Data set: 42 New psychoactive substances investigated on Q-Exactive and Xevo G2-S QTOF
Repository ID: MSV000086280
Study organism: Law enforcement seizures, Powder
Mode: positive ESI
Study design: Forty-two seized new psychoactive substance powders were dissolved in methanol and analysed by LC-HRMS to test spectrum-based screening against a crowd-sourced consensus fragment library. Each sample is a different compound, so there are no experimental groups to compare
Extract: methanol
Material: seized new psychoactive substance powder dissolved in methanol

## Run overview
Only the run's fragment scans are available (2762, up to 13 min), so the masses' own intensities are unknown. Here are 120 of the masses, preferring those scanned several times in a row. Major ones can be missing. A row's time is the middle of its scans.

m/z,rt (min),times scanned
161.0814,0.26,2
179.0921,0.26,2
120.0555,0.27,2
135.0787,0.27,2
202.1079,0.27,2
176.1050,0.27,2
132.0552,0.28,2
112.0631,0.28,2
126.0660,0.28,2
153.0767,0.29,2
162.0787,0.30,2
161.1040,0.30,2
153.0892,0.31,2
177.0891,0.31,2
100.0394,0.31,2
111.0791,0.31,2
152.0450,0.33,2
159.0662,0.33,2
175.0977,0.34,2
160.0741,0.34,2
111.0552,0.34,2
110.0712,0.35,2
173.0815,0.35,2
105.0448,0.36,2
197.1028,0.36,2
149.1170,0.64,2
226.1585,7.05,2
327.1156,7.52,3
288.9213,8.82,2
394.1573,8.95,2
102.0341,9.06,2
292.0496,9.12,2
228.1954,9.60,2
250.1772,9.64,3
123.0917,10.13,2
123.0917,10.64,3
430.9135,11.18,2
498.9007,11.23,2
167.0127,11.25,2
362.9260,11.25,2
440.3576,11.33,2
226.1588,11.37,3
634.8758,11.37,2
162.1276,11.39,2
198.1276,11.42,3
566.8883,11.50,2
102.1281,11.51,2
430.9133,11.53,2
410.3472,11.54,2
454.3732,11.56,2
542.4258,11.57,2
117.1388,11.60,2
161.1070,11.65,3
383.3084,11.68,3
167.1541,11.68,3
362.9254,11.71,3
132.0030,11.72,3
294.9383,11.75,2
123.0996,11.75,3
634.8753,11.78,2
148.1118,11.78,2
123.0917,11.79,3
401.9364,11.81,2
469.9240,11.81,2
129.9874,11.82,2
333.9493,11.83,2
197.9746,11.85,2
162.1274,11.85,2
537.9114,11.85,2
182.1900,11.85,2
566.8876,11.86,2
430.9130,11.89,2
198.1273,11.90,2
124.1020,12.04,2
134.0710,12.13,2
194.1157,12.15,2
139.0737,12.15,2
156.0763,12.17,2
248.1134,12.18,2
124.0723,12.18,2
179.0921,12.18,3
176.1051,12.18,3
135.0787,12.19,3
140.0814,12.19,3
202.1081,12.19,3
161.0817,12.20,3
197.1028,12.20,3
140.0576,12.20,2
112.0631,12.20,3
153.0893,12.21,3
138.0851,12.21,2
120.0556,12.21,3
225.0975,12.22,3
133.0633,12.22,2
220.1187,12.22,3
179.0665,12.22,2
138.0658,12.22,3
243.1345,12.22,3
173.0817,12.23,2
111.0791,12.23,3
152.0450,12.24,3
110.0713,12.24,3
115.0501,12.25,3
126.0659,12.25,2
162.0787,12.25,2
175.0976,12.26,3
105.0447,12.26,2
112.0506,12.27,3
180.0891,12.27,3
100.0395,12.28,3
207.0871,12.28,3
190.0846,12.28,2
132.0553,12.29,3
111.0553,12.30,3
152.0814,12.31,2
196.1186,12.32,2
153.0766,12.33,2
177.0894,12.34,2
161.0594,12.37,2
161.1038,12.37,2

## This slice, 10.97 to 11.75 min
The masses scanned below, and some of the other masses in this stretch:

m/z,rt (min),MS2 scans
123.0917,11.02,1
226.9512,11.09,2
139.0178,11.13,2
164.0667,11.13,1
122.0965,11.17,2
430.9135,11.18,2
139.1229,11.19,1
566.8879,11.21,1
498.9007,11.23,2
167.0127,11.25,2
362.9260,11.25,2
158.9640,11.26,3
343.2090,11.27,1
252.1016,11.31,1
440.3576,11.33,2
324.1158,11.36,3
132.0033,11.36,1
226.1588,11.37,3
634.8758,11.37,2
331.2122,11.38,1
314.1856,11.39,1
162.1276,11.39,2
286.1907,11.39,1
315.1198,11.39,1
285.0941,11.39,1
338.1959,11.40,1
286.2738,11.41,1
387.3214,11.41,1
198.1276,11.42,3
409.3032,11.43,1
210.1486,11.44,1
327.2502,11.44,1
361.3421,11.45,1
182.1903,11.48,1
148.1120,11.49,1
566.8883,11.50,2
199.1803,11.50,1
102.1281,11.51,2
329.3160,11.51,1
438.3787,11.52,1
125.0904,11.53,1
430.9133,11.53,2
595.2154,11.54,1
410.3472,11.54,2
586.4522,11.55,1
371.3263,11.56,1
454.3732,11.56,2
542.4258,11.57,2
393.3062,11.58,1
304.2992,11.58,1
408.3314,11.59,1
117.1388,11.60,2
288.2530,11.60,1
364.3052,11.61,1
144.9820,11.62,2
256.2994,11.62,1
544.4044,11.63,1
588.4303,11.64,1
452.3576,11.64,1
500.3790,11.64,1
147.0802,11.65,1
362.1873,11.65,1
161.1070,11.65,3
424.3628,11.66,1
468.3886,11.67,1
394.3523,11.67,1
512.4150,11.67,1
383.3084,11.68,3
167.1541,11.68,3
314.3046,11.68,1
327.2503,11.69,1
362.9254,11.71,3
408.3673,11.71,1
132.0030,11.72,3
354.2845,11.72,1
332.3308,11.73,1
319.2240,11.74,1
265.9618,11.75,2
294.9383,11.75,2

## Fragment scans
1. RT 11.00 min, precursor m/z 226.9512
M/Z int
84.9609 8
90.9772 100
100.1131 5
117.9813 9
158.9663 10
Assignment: Reads as salt cluster ion.

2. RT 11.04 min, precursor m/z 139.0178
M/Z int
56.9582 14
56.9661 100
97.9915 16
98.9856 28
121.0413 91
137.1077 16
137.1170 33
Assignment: Likely calcium adduct ion: CaC4H7N2O+.

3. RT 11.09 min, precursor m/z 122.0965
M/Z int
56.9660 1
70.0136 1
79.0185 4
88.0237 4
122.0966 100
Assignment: Ion formula C8H12N+; adduct and structure open. A better scan would help confirm this.

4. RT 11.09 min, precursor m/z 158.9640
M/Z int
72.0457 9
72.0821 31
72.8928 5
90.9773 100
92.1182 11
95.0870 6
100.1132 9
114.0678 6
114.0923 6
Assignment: No annotation.

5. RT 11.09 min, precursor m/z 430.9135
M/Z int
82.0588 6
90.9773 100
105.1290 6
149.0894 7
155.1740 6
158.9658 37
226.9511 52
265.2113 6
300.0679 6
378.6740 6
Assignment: Reads as salt cluster ion.

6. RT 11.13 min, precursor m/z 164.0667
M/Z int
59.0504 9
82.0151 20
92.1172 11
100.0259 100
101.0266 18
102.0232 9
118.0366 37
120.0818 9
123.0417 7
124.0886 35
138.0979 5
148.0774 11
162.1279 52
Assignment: Likely magnesium adduct ion: MgC6H10N3O+. A better scan would help confirm this.

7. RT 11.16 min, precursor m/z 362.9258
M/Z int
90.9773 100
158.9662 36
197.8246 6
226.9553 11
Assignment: Reads as salt cluster ion.

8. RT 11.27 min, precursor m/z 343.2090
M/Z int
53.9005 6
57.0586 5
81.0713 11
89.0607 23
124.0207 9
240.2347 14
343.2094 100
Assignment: Fragments with one fitting formula: 89.0607 C4H9O2+, 81.0713 C6H9+.

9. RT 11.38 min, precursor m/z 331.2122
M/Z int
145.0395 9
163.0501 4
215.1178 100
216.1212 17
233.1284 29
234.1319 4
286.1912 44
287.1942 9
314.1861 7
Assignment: Tentatively Ab-pinaca, CCCCCn1nc(C(=O)NC(C(N)=O)C(C)C)c2ccccc21 (C18H26N4O2, [M+H]+). Class: Carboxylic acids and derivatives.
Annotated peaks: 314.1861: C18H24N3O2+ (loss of NH3); 286.1912: C17H24N3O+ (loss of CH3NO); 233.1284: C13H17N2O2+ (loss of C5H10N2); 215.1178: C13H15N2O+ (loss of C5H12N2O); 163.0501: C8H7N2O2+ (loss of C10H20N2); 145.0395: C8H5N2O+ (loss of C10H22N2O)
Possible structures for C18H26N4O2 [M+H]+ (probability): Ab-pinaca, CCCCCn1nc(C(=O)NC(C(N)=O)C(C)C)c2ccccc21 0.52; not listed 0.48

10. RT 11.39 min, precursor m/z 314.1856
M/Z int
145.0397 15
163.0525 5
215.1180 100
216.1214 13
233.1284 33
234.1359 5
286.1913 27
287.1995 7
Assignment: Appears at about the same time as scan 9, and the two masses fit one molecule, C18H26N4O2, as [M+H]+ there and [M+H-NH3]+ here. That would make the ion C18H24N3O2+.
Annotated peaks: 286.1913: C17H24N3O+ (loss of CO); 233.1284: C13H17N2O2+ (loss of C5H7N); 215.1180: C13H15N2O+ (loss of C5H9NO); 145.0397: C8H5N2O+ (loss of C10H19NO)

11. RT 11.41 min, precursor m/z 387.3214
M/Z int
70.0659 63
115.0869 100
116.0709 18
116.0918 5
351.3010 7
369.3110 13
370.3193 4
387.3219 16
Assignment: [M+H]+ of C21H42N2O4. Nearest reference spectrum 3-hydroxyhexadecanoyl ornithine, CCCCCCCCCCCCCC(O)CC(=O)NC(CCCN)C(=O)O; the fit is partial, so an isomer is as likely. The spectrum does not place double bonds or branches.
Annotated peaks: 387.3219: C21H43N2O4+ precursor; 369.3110: C21H41N2O3+ (loss of H2O); 351.3010: C21H39N2O2+ (loss of 2 H2O); 116.0709: C5H10NO2+; 115.0869: C5H11N2O+; 70.0659: C4H8N+

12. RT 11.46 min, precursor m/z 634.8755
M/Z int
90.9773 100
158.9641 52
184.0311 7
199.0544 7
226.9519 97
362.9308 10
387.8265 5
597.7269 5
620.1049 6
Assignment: Reads as salt cluster ion.

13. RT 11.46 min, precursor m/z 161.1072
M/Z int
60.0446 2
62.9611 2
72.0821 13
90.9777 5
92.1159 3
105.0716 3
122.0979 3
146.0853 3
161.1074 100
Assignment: Best ion formula, uncertain: C10H13N2+.
Annotated peaks: 161.1074: C10H13N2+ precursor; 122.0979: C8H12N+ (loss of C2HN); 105.0716: C8H9+ (loss of C2H4N2); 72.0821: C4H10N+ (loss of C6H3N)

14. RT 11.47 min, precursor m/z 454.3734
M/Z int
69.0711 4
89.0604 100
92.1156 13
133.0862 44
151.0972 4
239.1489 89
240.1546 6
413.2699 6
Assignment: C23H52NO7+; most likely C23H48O7 as [M+NH4]+. No structure assigned.
Annotated peaks: 239.1489: C10H23O6+; 151.0972: C6H15O4+; 133.0862: C6H13O3+; 89.0604: C4H9O2+; 69.0711: C5H9+

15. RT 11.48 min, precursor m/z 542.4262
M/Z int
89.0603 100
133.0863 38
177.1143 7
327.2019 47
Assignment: C27H60NO9+; most likely C27H56O9 as [M+NH4]+. No structure assigned. Class: Organooxygen compounds. A better scan would help confirm this.
Annotated peaks: 327.2019: C14H31O8+; 177.1143: C8H17O4+; 133.0863: C6H13O3+; 89.0603: C4H9O2+
Possible structures for C27H56O9 [M+NH4]+ (probability): CCCCCCCCCCCOCCOCCOCCOCCOCCOCCOCCOCCO 0.16; CCCCCCCCCC(C)OCCOCCOCCOCCOCCOCCOCCOCCO (in silico) 0.09; CCCCCCCCC(CC)OCCOCCOCCOCCOCCOCCOCCOCCO (in silico) 0.04; not listed 0.71

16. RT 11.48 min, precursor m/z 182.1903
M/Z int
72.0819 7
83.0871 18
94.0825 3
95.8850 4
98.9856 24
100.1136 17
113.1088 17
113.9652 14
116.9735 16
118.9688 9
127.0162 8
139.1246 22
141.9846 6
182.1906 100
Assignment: Ion formula C12H24N+; adduct and structure open.

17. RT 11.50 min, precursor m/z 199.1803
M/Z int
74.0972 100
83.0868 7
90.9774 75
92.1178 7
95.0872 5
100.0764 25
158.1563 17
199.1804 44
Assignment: Best ion formula, uncertain: C11H23N2O+.
Annotated peaks: 199.1804: C11H23N2O+ precursor; 100.0764: C5H10NO+ (loss of C6H13N); 95.0872: C7H11+ (loss of C4H12N2O); 83.0868: C6H11+ (loss of C5H12N2O); 74.0972: C4H12N+ (loss of C7H11NO)
Possible structures for C11H22N2O [M+H]+ (probability): 3-cyclohexyl-1,1-diethylurea, CCN(CC)C(=O)NC1CCCCC1 0.49; not listed 0.51

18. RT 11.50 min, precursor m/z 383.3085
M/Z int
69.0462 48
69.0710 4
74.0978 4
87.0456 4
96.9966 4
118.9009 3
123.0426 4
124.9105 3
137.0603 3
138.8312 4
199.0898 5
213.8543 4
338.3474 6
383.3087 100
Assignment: Fragments with one fitting formula: 87.0456 C4H7O2+, 74.0978 C4H12N+, 69.0710 C5H9+, 69.0462 C3H5N2+.

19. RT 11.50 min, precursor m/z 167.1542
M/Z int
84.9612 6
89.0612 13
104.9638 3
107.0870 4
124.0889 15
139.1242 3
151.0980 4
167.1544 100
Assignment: Mass differences fit C2H4 to 139.1242. Fragments with one fitting formula: 139.1242 C8H15N2+, 107.0870 C8H11+.

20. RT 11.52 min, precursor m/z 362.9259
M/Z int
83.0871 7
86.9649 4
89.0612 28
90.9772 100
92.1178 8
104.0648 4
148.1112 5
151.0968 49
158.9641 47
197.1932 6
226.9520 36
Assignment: Reads as salt cluster ion.

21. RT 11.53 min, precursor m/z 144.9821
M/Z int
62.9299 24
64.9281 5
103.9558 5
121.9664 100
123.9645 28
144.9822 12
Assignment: Reads as inorganic or metal-containing ion.

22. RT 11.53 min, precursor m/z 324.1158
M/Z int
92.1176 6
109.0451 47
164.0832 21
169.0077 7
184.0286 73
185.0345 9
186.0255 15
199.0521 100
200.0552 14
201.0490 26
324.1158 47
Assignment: [M+H]+ of C17H19ClFNO2, probably 25C-NBF, COc1cc(CCNCc2ccccc2F)c(OC)cc1Cl. Class: Benzene and substituted derivatives.
Annotated peaks: 324.1158: C17H20ClFNO2+ precursor; 199.0521: C10H12ClO2+ from *CCc1cc(OC)c(Cl)cc1OC; 164.0832: C7H15ClNO+ (loss of C10H5FO); 109.0451: C7H6F+ fluorobenzyl
Possible structures for C17H19ClFNO2 [M+H]+ (probability): 25C-NBF, COc1cc(CCNCc2ccccc2F)c(OC)cc1Cl 0.74; not listed 0.26

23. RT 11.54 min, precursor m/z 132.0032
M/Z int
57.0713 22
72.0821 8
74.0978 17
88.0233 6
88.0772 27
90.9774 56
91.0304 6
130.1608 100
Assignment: Unassigned.

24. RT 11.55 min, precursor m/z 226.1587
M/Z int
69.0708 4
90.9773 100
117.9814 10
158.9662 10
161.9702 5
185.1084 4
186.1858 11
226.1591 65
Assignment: Best ion formula, uncertain: C16H20N+. Another ion of the same compound would help confirm this. Some main peaks are unassigned, so the spectrum may be mixed.

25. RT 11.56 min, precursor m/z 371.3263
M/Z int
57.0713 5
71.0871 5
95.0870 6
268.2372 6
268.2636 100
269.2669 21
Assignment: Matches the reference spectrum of Myristamidopropyl betaine. Formula C21H43N2O3, ion [M]+, structure CCCCCCCCCCCCCC(=O)NCCC[N+](C)(C)CC(=O)O. Chain isomers are possible.
Annotated peaks: 268.2636: C17H34NO+ (loss of C4H9NO2); 95.0870: C7H11+; 71.0871: C5H11+; 57.0713: C4H9+

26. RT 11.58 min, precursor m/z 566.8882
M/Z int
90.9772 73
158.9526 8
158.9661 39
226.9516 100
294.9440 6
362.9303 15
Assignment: Reads as salt cluster ion.

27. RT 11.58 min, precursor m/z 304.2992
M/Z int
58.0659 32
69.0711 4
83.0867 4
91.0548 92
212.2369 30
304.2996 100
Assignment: [M]+ of C21H38N: Benzododecinium, CCCCCCCCCCCC[N+](C)(C)Cc1ccccc1, or an isomer much like it.
Annotated peaks: 304.2996: C21H38N+ precursor; 212.2369: C14H30N+ (loss of C7H8); 91.0548: C7H7+; 83.0867: C6H11+; 69.0711: C5H9+; 58.0659: C3H8N+

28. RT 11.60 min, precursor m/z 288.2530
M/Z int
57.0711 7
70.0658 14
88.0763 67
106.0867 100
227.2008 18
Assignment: [M+H]+, C16H33NO3, CCCCCCCCCCCC(=O)N(CCO)CCO, Lauryl diethanolamide [level 2] Chain, branch and double-bond positions are not determined.
Annotated peaks: 227.2008: C14H27O2+ (loss of C2H7NO); 106.0867: C4H12NO2+ (loss of C12H22O); 88.0763: C4H10NO+; 70.0658: C4H8N+; 57.0711: C4H9+

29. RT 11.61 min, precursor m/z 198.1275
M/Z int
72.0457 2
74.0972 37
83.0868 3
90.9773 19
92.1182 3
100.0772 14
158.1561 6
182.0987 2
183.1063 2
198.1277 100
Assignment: Fragments with one fitting formula: 83.0868 C6H11+, 74.0972 C4H12N+.

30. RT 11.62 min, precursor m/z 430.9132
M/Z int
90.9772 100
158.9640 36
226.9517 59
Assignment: Reads as salt cluster ion.

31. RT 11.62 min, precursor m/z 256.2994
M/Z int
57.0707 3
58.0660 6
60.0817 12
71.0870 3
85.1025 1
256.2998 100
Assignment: C17H38N, [M]+: Trimethyltetradecylammonium or an isomer (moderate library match). CCCCCCCCCCCCCC[N+](C)(C)C Chain isomers are possible.
Annotated peaks: 256.2998: C17H38N+ precursor; 85.1025: C6H13+ (loss of C11H25N); 71.0870: C5H11+ (loss of C12H27N); 60.0817: C3H10N+ (loss of C14H28); 58.0660: C3H8N+ (loss of C14H30); 57.0707: C4H9+ (loss of C13H29N)

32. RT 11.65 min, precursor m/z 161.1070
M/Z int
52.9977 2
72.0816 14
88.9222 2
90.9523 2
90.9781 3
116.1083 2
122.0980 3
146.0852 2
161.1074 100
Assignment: Best ion formula, uncertain: C10H13N2+.
Annotated peaks: 161.1074: C10H13N2+ precursor; 122.0980: C8H12N+ (loss of C2HN); 72.0816: C4H10N+ (loss of C6H3N)

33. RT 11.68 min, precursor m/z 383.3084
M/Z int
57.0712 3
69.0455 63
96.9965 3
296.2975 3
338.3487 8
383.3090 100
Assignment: Formula candidates: C22H43N2OS+, score 0.17. Fragments with one fitting formula: 69.0455 C3H5N2+, 57.0712 C4H9+.

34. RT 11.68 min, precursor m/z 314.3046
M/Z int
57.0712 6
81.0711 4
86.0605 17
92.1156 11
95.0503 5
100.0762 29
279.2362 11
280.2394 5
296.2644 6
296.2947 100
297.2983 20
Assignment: C19H40NO2+; most likely C19H39NO2 as [M+H]+. No structure assigned.
Annotated peaks: 296.2947: C19H38NO+ (loss of H2O); 100.0762: C5H10NO+; 95.0503: C6H7O+; 86.0605: C4H8NO+; 81.0711: C6H9+; 57.0712: C4H9+

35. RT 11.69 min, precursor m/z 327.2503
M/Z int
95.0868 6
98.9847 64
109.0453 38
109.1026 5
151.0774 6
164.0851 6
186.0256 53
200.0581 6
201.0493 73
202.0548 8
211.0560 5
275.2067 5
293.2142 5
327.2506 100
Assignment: Fragments with one fitting formula: 109.1026 C8H13+, 95.0868 C7H11+.

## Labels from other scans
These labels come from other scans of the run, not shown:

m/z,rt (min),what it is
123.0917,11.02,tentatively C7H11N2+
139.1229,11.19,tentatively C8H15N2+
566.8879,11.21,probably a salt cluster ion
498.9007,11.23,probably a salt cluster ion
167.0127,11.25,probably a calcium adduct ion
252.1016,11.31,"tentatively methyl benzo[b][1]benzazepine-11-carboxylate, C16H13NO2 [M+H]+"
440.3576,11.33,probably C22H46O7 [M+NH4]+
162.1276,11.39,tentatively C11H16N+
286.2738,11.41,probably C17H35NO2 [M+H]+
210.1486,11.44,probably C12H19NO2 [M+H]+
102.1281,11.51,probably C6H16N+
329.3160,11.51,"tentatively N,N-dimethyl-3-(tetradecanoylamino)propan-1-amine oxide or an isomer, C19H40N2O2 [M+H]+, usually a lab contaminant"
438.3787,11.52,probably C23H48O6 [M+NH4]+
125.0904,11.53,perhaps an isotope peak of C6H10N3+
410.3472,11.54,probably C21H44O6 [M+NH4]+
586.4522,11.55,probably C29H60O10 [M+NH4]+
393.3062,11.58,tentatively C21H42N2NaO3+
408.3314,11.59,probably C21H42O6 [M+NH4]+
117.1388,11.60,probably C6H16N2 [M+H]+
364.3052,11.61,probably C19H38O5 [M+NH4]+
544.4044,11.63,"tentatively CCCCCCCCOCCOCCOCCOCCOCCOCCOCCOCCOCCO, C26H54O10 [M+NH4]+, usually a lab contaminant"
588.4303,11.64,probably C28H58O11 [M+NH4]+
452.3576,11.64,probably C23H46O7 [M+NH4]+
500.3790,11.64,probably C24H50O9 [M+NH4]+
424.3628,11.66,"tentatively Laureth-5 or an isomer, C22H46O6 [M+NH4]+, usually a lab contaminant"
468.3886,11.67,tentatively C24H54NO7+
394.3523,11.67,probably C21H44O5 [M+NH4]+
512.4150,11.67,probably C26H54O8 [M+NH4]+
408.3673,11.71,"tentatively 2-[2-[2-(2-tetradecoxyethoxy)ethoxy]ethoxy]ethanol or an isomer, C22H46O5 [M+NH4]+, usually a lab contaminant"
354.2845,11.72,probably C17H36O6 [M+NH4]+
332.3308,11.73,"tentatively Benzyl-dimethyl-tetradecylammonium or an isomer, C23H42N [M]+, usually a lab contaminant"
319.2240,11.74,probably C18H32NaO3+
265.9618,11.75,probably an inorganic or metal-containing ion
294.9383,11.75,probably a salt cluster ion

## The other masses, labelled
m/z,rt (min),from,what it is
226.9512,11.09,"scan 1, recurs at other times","probably a salt cluster ion (perhaps background, or a peak's tail)"
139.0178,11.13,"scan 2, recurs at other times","probably a calcium adduct ion (perhaps background, or a peak's tail)"
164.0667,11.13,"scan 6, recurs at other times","probably a magnesium adduct ion (perhaps background, or a peak's tail)"
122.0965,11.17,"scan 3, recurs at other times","probably C8H12N+ (perhaps background, or a peak's tail)"
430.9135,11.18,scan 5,probably a salt cluster ion
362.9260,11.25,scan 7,probably a salt cluster ion
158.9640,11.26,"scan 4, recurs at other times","unknown (perhaps background, or a peak's tail)"
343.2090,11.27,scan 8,unknown
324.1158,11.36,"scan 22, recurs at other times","likely 25C-NBF, C17H19ClFNO2 [M+H]+ (perhaps background, or a peak's tail)"
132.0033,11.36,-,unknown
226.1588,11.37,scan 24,tentatively C16H20N+ (the spectrum may be mixed)
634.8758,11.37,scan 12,probably a salt cluster ion
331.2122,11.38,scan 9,"tentatively Ab-pinaca, C18H26N4O2 [M+H]+"
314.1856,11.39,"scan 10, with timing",probably [M+H-NH3]+ of the molecule that gives 331.2122 (tentatively Ab-pinaca)
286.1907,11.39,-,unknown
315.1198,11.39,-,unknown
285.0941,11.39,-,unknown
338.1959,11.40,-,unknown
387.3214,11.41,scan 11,"tentatively 3-hydroxyhexadecanoyl ornithine or an isomer, C21H42N2O4 [M+H]+"
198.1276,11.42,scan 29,unknown
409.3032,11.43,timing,probably [M+Na]+ of the molecule that gives 387.3214 (tentatively 3-hydroxyhexadecanoyl ornithine or an isomer)
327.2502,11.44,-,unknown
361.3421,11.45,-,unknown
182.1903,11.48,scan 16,probably C12H24N+
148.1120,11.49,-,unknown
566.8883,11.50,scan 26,probably a salt cluster ion
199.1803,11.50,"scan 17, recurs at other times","tentatively C11H23N2O+ (perhaps background, or a peak's tail)"
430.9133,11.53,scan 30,probably a salt cluster ion
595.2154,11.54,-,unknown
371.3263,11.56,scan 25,"putatively Myristamidopropyl betaine or an isomer, C21H43N2O3 [M]+, usually a lab contaminant"
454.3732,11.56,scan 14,probably C23H48O7 [M+NH4]+
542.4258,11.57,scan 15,probably C27H56O9 [M+NH4]+
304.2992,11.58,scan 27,"Benzododecinium or an isomer, C21H38N [M]+, usually a lab contaminant"
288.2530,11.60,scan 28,"putatively Lauryl diethanolamide or an isomer, C16H33NO3 [M+H]+, usually a lab contaminant"
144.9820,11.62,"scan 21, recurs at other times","probably an inorganic or metal-containing ion (perhaps background, or a peak's tail)"
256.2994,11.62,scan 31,"tentatively Trimethyltetradecylammonium or an isomer, C17H38N [M]+, usually a lab contaminant"
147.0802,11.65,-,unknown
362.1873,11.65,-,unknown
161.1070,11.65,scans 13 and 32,tentatively C10H13N2+
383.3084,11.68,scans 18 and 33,unknown
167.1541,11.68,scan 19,unknown
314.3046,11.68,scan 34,probably C19H39NO2 [M+H]+
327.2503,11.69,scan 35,unknown
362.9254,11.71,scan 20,probably a salt cluster ion
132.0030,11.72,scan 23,unknown

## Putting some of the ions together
- At 11.38 min, 2 masses probably come from one molecule, tentatively Ab-pinaca (C18H26N4O2): 331.2122 [M+H]+ and 314.1856 [M+H-NH3]+.
- At 11.41 min, 2 masses probably come from one molecule, tentatively 3-hydroxyhexadecanoyl ornithine or an isomer (C21H42N2O4): 387.3214 [M+H]+ and 409.3032 [M+Na]+.